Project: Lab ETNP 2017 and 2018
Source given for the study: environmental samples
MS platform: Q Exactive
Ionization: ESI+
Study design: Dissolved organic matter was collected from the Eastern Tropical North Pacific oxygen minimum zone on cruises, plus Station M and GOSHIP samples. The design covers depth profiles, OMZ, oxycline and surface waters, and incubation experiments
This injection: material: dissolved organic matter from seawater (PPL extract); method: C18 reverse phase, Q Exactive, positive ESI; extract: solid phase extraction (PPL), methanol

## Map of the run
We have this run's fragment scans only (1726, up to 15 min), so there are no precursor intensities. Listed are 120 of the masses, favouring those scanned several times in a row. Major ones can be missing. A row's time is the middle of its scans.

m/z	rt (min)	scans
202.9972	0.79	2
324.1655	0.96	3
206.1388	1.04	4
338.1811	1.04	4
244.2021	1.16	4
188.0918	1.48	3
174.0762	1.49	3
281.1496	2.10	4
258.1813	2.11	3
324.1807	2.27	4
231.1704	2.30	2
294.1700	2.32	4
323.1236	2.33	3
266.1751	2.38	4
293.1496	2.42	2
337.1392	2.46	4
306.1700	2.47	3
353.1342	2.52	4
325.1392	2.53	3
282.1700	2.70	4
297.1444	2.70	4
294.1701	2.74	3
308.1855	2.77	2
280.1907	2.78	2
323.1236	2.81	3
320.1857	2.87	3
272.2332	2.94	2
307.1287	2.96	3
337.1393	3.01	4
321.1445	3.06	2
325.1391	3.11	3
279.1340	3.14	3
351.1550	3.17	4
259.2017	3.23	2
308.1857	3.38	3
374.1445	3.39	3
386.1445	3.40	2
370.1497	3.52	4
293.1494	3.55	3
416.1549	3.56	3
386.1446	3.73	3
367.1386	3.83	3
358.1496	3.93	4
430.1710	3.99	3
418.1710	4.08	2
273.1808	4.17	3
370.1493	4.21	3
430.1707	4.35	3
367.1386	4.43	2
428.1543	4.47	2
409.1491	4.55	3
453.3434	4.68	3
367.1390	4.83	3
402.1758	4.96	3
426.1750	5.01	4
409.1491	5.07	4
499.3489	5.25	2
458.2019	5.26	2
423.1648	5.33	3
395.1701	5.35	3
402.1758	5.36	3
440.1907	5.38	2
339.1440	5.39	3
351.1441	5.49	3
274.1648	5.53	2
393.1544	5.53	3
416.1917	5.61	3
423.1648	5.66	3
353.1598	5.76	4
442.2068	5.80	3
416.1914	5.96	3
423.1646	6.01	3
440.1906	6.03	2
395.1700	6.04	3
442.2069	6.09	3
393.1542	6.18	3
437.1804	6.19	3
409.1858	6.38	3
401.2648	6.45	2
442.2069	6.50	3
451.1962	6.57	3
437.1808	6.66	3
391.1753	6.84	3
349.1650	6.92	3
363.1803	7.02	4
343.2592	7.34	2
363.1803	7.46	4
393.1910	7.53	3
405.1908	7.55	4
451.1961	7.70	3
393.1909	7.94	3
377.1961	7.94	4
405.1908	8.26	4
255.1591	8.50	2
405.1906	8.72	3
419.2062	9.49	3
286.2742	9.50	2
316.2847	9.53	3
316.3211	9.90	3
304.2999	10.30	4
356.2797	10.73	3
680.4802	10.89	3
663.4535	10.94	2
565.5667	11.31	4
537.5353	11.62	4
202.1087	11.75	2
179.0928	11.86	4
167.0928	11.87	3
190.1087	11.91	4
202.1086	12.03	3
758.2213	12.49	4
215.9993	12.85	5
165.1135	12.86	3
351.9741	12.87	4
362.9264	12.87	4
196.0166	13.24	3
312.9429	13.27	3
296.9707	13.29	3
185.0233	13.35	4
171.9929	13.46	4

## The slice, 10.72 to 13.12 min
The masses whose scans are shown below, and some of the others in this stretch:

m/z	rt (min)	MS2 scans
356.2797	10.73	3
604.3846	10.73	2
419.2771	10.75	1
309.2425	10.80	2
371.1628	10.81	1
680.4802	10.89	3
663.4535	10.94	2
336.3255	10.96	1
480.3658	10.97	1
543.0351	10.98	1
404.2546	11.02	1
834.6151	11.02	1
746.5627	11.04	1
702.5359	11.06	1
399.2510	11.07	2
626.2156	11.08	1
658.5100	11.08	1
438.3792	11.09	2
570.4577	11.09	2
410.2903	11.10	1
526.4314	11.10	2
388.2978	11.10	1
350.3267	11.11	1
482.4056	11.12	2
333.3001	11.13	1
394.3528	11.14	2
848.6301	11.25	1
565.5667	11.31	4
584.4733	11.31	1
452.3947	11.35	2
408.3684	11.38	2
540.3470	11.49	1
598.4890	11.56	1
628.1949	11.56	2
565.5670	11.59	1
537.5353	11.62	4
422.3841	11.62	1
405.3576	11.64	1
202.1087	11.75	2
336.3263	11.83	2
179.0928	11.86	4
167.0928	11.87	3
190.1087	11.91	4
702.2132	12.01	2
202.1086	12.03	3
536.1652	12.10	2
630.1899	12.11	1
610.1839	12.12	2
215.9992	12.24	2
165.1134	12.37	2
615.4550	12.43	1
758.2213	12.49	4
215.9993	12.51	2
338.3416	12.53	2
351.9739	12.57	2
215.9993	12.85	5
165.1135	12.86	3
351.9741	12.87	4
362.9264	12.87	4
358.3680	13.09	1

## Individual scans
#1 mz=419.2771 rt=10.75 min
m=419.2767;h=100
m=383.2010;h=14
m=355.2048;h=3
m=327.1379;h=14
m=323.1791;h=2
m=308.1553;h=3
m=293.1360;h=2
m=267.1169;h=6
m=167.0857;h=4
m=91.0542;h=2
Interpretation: Tentative composition C23H40NaO5+. Another ion of the same compound would help confirm this.

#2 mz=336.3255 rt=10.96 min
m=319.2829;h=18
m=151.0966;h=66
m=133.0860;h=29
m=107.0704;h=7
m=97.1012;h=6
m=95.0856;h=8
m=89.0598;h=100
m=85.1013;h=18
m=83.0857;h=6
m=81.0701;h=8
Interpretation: Tentative composition C22H42NO+. Possibly formed in the source. Some main peaks are unassigned, so the spectrum may be mixed.

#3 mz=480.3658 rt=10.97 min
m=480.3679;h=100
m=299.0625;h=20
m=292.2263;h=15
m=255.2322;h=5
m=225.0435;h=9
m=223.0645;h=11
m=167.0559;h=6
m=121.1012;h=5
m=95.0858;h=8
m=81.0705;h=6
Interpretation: Ion formula C26H51NNaO5+; adduct and structure open. Another ion of the same compound would help confirm this.

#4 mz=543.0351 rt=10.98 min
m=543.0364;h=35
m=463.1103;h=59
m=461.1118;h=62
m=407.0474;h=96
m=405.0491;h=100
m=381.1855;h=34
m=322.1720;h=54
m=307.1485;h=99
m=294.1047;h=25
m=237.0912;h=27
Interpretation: Tentative composition C27H27Br2O2+. The selected precursor is its M+2 isotope peak.

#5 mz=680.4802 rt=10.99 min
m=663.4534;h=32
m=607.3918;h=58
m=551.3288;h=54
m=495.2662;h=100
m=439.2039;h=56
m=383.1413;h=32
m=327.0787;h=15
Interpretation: Likely Tris(2,4-di-tert-butylphenyl)phosphate, CC(C)(C)c1ccc(OP(=O)(Oc2ccc(C(C)(C)C)cc2C(C)(C)C)Oc2ccc(C(C)(C)C)cc2C(C)(C)C)c(C(C)(C)C)c1 (C42H63O4P, [M+NH4]+). (p = 0.84). Likely class: Organic phosphoric acids and derivatives.
Peak assignments:
- m/z 327.0787 C18H16O4P+
- m/z 383.1413 C22H24O4P+
- m/z 439.2039 C26H32O4P+
- m/z 495.2662 C30H40O4P+
- m/z 551.3288 C34H48O4P+
- m/z 607.3918 C38H56O4P+ loss of C4H11N
- m/z 663.4534 C42H64O4P+ loss of NH3
Possible structures for C42H63O4P [M+NH4]+ (probability):
- Tris(2,4-di-tert-butylphenyl)phosphate, CC(C)(C)c1ccc(OP(=O)(Oc2ccc(C(C)(C)C)cc2C(C)(C)C)Oc2ccc(C(C)(C)C)cc2C(C)(C)C)c(C(C)(C)C)c1 84%
- something else 16%

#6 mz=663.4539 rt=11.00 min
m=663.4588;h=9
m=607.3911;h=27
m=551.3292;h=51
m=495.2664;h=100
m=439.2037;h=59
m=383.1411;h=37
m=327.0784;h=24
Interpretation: Elutes with scan 5, and together they fit one molecule, C42H63O4P, as [M+NH4]+ there and [M+H]+ here. Tris(2,4-di-tert-butylphenyl)phosphate, C42H63O4P, [M+H]+, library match (level 2). SMILES CC(C)(C)c1ccc(OP(=O)(Oc2ccc(C(C)(C)C)cc2C(C)(C)C)Oc2ccc(C(C)(C)C)cc2C(C)(C)C)c(C(C)(C)C)c1. (Organic acids and derivatives > Organic phosphoric acids and derivatives).
Peak assignments:
- m/z 383.1411 C22H24O4P+
- m/z 439.2037 C26H32O4P+
- m/z 495.2664 C30H40O4P+
- m/z 551.3292 C34H48O4P+
- m/z 607.3911 C38H56O4P+ loss of C4H8
- m/z 663.4588 C42H64O4P+ precursor

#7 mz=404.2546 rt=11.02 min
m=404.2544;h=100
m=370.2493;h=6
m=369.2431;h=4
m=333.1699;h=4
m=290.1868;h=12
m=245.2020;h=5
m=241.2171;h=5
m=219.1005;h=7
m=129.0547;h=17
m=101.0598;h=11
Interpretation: Small ions: 129.0547 C6H9O3+, 101.0598 C5H9O2+. Tentative formulas, best first: C22H34N3O4+, score 0.43. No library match.

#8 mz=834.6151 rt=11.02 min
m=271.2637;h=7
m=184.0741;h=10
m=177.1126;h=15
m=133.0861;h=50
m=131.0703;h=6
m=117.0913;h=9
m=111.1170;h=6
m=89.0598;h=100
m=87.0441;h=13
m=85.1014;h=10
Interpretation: Tentatively CCCCCCCCCCCCCOCCOCCOCCOCCOCCOCCOCCOCCOCCOCCOCCOCCOCCOCCO or a related isomer (C41H84O15, [M+NH4]+). (p = 0.51). Likely class: Organooxygen compounds.
Peak assignments:
- m/z 85.1014 C6H13+
- m/z 87.0441 C4H7O2+
- m/z 89.0598 C4H9O2+
- m/z 111.1170 C8H15+
- m/z 117.0913 C6H13O2+
- m/z 131.0703 C6H11O3+
- m/z 133.0861 C6H13O3+
- m/z 177.1126 C8H17O4+
- m/z 271.2637 C17H35O2+
Possible structures for C41H84O15 [M+NH4]+ (probability):
- CCCCCCCCCCCCCOCCOCCOCCOCCOCCOCCOCCOCCOCCOCCOCCOCCOCCOCCO 37%
- CC(C)CCCCCCCCCCOCCOCCOCCOCCOCCOCCOCCOCCOCCOCCOCCOCCOCCOCCO 5%
- something else 58%

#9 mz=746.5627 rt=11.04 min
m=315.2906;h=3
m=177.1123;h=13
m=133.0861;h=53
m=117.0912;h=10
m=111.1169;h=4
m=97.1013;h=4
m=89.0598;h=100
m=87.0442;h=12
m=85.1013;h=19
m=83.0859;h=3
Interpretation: Tentatively CCCCCCCCCCCCCOCCOCCOCCOCCOCCOCCOCCOCCOCCOCCOCCOCCO or a related isomer (C37H76O13, [M+NH4]+). (p = 0.50).
Peak assignments:
- m/z 85.1013 C6H13+
- m/z 87.0442 C4H7O2+
- m/z 89.0598 C4H9O2+
- m/z 117.0912 C6H13O2+
- m/z 133.0861 C6H13O3+
- m/z 177.1123 C8H17O4+
Possible structures for C37H76O13 [M+NH4]+ (probability):
- CCCCCCCCCCCCCOCCOCCOCCOCCOCCOCCOCCOCCOCCOCCOCCOCCO 37%
- CC(C)CCCCCCCCCCOCCOCCOCCOCCOCCOCCOCCOCCOCCOCCOCCOCCO 4%
- something else 59%

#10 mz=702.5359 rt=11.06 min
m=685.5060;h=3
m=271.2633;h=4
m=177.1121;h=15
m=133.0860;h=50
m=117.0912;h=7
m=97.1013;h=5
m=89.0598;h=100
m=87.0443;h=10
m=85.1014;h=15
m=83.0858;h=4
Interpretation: Likely formula C35H72O12 ([M+NH4]+, ion C35H76NO12+). (p = 0.80). Likely class: Organooxygen compounds.
Peak assignments:
- m/z 85.1014 C6H13+
- m/z 87.0443 C4H7O2+
- m/z 89.0598 C4H9O2+
- m/z 97.1013 C7H13+
- m/z 117.0912 C6H13O2+
- m/z 133.0860 C6H13O3+
- m/z 177.1121 C8H17O4+
Possible structures for C35H72O12 [M+NH4]+ (probability):
- CCCCCCCCCCCCCOCCOCCOCCOCCOCCOCCOCCOCCOCCOCCOCCO 47%
- CC(C)CCCCCCCCCCOCCOCCOCCOCCOCCOCCOCCOCCOCCOCCOCCO 4%
- something else 49%

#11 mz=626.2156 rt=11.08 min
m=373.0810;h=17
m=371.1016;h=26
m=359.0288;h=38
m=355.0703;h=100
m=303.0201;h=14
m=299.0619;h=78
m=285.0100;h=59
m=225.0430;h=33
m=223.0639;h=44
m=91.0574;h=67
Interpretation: Reads as siloxane background ion. (p = 0.95)

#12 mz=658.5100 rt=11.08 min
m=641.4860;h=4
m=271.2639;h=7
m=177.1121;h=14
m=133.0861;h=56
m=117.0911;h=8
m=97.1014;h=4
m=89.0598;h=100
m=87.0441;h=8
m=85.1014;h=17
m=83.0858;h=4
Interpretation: Tentatively C13-Alcohol-10-ethoxylate, CCCCCCCCCCCCCOCCOCCOCCOCCOCCOCCOCCOCCOCCOCCO or a related isomer (C33H68O11, [M+NH4]+). (p = 0.52). Likely class: Organooxygen compounds.
Peak assignments:
- m/z 85.1014 C6H13+
- m/z 87.0441 C4H7O2+
- m/z 89.0598 C4H9O2+
- m/z 117.0911 C6H13O2+
- m/z 133.0861 C6H13O3+
- m/z 177.1121 C8H17O4+
- m/z 271.2639 C17H35O2+
Possible structures for C33H68O11 [M+NH4]+ (probability):
- C13-Alcohol-10-ethoxylate, CCCCCCCCCCCCCOCCOCCOCCOCCOCCOCCOCCOCCOCCOCCO 41%
- CC(C)CCCCCCCCCCOCCOCCOCCOCCOCCOCCOCCOCCOCCOCCO 5%
- something else 54%

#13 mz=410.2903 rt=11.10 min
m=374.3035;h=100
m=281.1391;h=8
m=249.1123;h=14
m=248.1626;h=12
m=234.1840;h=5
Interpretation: Tentative composition C23H40NO5+. Another ion of the same compound would help confirm this. Some main peaks are unassigned, so the spectrum may be mixed.

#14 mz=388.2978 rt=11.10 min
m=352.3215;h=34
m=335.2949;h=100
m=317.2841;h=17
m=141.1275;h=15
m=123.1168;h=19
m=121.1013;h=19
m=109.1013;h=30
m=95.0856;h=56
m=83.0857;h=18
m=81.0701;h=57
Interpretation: Losses from the precursor: HCl to 352.3215. Small ions: 141.1275 C9H17O+, 123.1168 C9H15+, 121.1013 C9H13+, 109.1013 C8H13+, 95.0856 C7H11+, 83.0857 C6H11+, 81.0701 C6H9+. Tentative formulas, best first: C21H43NO3P+, score 0.11. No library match.

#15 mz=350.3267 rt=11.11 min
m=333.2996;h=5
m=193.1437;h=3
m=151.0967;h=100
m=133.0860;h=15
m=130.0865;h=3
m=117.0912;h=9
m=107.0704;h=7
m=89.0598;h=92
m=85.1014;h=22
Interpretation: Tentatively 2-[2-(2-tridecoxyethoxy)ethoxy]ethanol, CCCCCCCCCCCCCOCCOCCOCCO or a related isomer (C19H40O4, [M+NH4]+). (p = 0.55). Likely class: Organooxygen compounds.
Peak assignments:
- m/z 85.1014 C6H13+
- m/z 107.0704 C4H11O3+
- m/z 117.0912 C6H13O2+
- m/z 151.0967 C6H15O4+
- m/z 333.2996 C19H41O4+ loss of NH3

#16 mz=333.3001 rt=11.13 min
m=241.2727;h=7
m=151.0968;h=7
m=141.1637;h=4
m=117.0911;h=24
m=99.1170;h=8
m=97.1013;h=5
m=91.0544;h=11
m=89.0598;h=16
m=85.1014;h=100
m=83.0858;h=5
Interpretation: Appears at about the same time as scan 15, and together they fit one molecule, C19H40O4, as [M+NH4]+ there and [M+H]+ here. So this ion is probably C19H41O4+.
Peak assignments:
- m/z 83.0858 C6H11+
- m/z 85.1014 C6H13+
- m/z 91.0544 C7H7+
- m/z 97.1013 C7H13+
- m/z 99.1170 C7H15+
- m/z 117.0911 C6H13O2+
- m/z 151.0968 C6H15O4+
Possible structures for C19H40O4 [M+H]+ (probability):
- 1-[1-(1-decoxypropan-2-yloxy)propan-2-yloxy]propan-2-ol, CCCCCCCCCCOCC(C)OCC(C)OCC(C)O 26%
- 2-[2-(2-tridecoxyethoxy)ethoxy]ethanol, CCCCCCCCCCCCCOCCOCCOCCO 11%
- CC(CO)OCC(C)OCC(C)OC(C)(C)C(C)CC(C)(C)C 3%
- something else 60%

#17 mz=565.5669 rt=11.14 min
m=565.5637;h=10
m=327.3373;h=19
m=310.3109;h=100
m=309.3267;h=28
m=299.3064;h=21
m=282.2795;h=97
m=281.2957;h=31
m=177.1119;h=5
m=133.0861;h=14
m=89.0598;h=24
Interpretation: Likely N-[2-(hexadecanoylamino)ethyl]octadecanamide, CCCCCCCCCCCCCCCCCC(=O)NCCNC(=O)CCCCCCCCCCCCCCC or a close isomer (C36H72N2O2, [M+H]+). (p = 0.72).
Peak assignments:
- m/z 281.2957 C18H37N2+
- m/z 282.2795 C18H36NO+
- m/z 299.3064 C18H39N2O+
- m/z 309.3267 C20H41N2+
- m/z 310.3109 C20H40NO+
- m/z 327.3373 C20H43N2O+
- m/z 565.5637 C36H73N2O2+ precursor

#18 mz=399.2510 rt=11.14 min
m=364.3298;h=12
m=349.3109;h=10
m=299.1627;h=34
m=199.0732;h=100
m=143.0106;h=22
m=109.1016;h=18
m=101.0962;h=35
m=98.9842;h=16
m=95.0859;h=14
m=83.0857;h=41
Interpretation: Likely Tri(butoxyethyl)phosphate, CCCCOCCOP(=O)(OCCOCCCC)OCCOCCCC (C18H39O7P, [M+H]+). (p = 0.88). Likely class: Organic phosphoric acids and derivatives.
Peak assignments:
- m/z 83.0857 C6H11+
- m/z 95.0859 C7H11+
- m/z 98.9842 H4O4P+
- m/z 101.0962 C6H13O+ (piece *CCOCCCC)
- m/z 109.1016 C8H13+
- m/z 143.0106 C2H8O5P+
- m/z 199.0732 C6H16O5P+
- m/z 299.1627 C12H28O6P+ (piece *OP(=O)(OCCOCCCC)OCCOCCCC)
Possible structures for C18H39O7P [M+H]+ (probability):
- Tri(butoxyethyl)phosphate, CCCCOCCOP(=O)(OCCOCCCC)OCCOCCCC 88%
- something else 12%

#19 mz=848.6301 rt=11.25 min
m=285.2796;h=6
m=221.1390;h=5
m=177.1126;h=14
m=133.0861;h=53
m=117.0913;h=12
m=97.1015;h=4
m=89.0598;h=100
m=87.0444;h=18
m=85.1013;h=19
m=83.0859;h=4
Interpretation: Likely formula C42H86O15 ([M+NH4]+, ion C42H90NO15+). (p = 0.79). Likely class: Organooxygen compounds.
Peak assignments:
- m/z 83.0859 C6H11+
- m/z 85.1013 C6H13+
- m/z 87.0444 C4H7O2+
- m/z 89.0598 C4H9O2+
- m/z 97.1015 C7H13+
- m/z 117.0913 C6H13O2+
- m/z 133.0861 C6H13O3+
- m/z 177.1126 C8H17O4+
- m/z 221.1390 C10H21O5+
- m/z 285.2796 C18H37O2+
Possible structures for C42H86O15 [M+NH4]+ (probability):
- CCCCCCCCCCCCCCOCCOCCOCCOCCOCCOCCOCCOCCOCCOCCOCCOCCOCCOCCO 47%
- something else 53%

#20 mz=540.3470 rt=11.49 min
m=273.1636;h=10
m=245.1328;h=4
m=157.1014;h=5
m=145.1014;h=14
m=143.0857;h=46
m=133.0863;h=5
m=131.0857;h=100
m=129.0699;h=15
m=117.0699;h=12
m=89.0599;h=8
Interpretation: Tentative formulas, best first: C36H46NO3+, score 0.52; C28H50N3O5S+, score 0.17. Under C36H46NO3+: fragment formulas: 273.1636 C21H21+, 245.1328 C19H17+, 157.1014 C12H13+, 145.1014 C11H13+, 143.0857 C11H11+, 131.0857 C10H11+, 129.0699 C10H9+, 117.0699 C9H9+. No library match.

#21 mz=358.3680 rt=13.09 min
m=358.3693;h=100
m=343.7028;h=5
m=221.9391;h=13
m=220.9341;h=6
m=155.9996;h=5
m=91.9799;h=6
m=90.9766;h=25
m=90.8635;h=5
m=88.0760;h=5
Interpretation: Tentative composition C22H48NO2+.

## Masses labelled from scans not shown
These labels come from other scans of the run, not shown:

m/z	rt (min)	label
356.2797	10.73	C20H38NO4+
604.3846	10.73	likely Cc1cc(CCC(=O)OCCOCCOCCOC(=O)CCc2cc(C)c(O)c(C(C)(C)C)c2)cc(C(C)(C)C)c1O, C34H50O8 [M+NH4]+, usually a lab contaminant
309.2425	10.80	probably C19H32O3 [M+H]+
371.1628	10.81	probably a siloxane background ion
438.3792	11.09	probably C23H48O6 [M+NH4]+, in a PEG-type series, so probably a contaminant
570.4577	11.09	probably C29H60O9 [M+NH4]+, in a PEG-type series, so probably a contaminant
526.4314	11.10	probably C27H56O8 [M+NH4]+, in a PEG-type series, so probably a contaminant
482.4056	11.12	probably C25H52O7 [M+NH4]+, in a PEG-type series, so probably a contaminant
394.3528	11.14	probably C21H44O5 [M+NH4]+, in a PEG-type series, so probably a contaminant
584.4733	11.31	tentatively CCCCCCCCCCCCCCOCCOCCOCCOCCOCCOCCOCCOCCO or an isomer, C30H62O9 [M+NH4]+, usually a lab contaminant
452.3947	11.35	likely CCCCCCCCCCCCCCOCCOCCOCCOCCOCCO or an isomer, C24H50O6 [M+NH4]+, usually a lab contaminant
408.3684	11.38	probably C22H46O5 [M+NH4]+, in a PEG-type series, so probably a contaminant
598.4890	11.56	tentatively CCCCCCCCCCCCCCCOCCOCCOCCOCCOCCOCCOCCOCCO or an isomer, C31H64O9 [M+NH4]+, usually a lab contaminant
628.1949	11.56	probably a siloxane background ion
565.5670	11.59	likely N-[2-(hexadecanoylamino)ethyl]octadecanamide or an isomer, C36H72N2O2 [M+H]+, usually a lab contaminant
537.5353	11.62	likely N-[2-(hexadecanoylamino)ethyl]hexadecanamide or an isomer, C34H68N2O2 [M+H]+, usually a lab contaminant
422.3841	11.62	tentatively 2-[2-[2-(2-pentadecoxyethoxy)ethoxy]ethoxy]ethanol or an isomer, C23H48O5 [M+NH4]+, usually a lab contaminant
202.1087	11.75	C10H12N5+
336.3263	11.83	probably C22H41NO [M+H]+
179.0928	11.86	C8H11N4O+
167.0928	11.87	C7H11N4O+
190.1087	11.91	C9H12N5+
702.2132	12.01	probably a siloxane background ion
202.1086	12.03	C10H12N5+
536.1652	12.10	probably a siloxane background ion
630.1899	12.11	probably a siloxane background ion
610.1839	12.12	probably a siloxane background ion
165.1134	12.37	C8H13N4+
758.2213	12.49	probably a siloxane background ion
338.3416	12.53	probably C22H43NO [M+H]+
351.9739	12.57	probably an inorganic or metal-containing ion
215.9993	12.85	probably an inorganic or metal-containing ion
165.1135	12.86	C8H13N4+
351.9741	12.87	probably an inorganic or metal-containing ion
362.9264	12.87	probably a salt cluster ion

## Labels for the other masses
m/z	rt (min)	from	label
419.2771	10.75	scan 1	tentatively C23H40NaO5+
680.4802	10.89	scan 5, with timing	probably [M+NH4]+ of the molecule that gives 663.4535 (putatively Tris(2,4-di-tert-butylphenyl)phosphate), usually a lab contaminant
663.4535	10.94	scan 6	putatively Tris(2,4-di-tert-butylphenyl)phosphate, C42H63O4P [M+H]+, usually a lab contaminant
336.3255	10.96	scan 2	tentatively C22H42NO+ (the spectrum may be mixed)
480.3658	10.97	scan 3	probably C26H51NNaO5+
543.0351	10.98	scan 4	perhaps an isotope peak of C27H27Br2O2+
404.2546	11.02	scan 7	unassigned
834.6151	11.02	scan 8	tentatively CCCCCCCCCCCCCOCCOCCOCCOCCOCCOCCOCCOCCOCCOCCOCCOCCOCCOCCO or an isomer, C41H84O15 [M+NH4]+, usually a lab contaminant
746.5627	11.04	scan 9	tentatively CCCCCCCCCCCCCOCCOCCOCCOCCOCCOCCOCCOCCOCCOCCOCCOCCO or an isomer, C37H76O13 [M+NH4]+, usually a lab contaminant
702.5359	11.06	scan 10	probably C35H72O12 [M+NH4]+
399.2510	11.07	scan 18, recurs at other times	likely Tri(butoxyethyl)phosphate, C18H39O7P [M+H]+, usually a lab contaminant (perhaps background, or a peak's tail)
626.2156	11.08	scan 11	probably a siloxane background ion
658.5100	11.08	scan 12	tentatively C13-Alcohol-10-ethoxylate or an isomer, C33H68O11 [M+NH4]+, usually a lab contaminant
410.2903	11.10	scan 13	tentatively C23H40NO5+ (the spectrum may be mixed)
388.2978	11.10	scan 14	unassigned
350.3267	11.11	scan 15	tentatively 2-[2-(2-tridecoxyethoxy)ethoxy]ethanol or an isomer, C19H40O4 [M+NH4]+, usually a lab contaminant
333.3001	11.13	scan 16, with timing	probably [M+H]+ of the molecule that gives 350.3267 (tentatively 2-[2-(2-tridecoxyethoxy)ethoxy]ethanol or an isomer), usually a lab contaminant
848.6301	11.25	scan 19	probably C42H86O15 [M+NH4]+, in a PEG-type series, so probably a contaminant
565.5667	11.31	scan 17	likely N-[2-(hexadecanoylamino)ethyl]octadecanamide or an isomer, C36H72N2O2 [M+H]+, usually a lab contaminant
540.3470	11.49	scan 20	unassigned
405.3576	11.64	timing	probably [M+H]+ of the molecule that gives 422.3841 (C23H48O5), usually a lab contaminant
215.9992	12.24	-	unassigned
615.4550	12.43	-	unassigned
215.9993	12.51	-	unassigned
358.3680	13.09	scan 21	tentatively C22H48NO2+

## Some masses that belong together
- At 10.94 min, 2 masses probably come from one molecule, putatively Tris(2,4-di-tert-butylphenyl)phosphate (C42H63O4P), usually a lab contaminant: 663.4535 [M+H]+ and 680.4802 [M+NH4]+.
- At 11.11 min, 2 masses probably come from one molecule, tentatively 2-[2-(2-tridecoxyethoxy)ethoxy]ethanol or an isomer (C19H40O4), usually a lab contaminant: 350.3267 [M+NH4]+ and 333.3001 [M+H]+.
- At 11.62 min, 2 masses probably come from one molecule, tentatively 2-[2-[2-(2-pentadecoxyethoxy)ethoxy]ethoxy]ethanol or an isomer (C23H48O5), usually a lab contaminant: 422.3841 [M+NH4]+ and 405.3576 [M+H]+.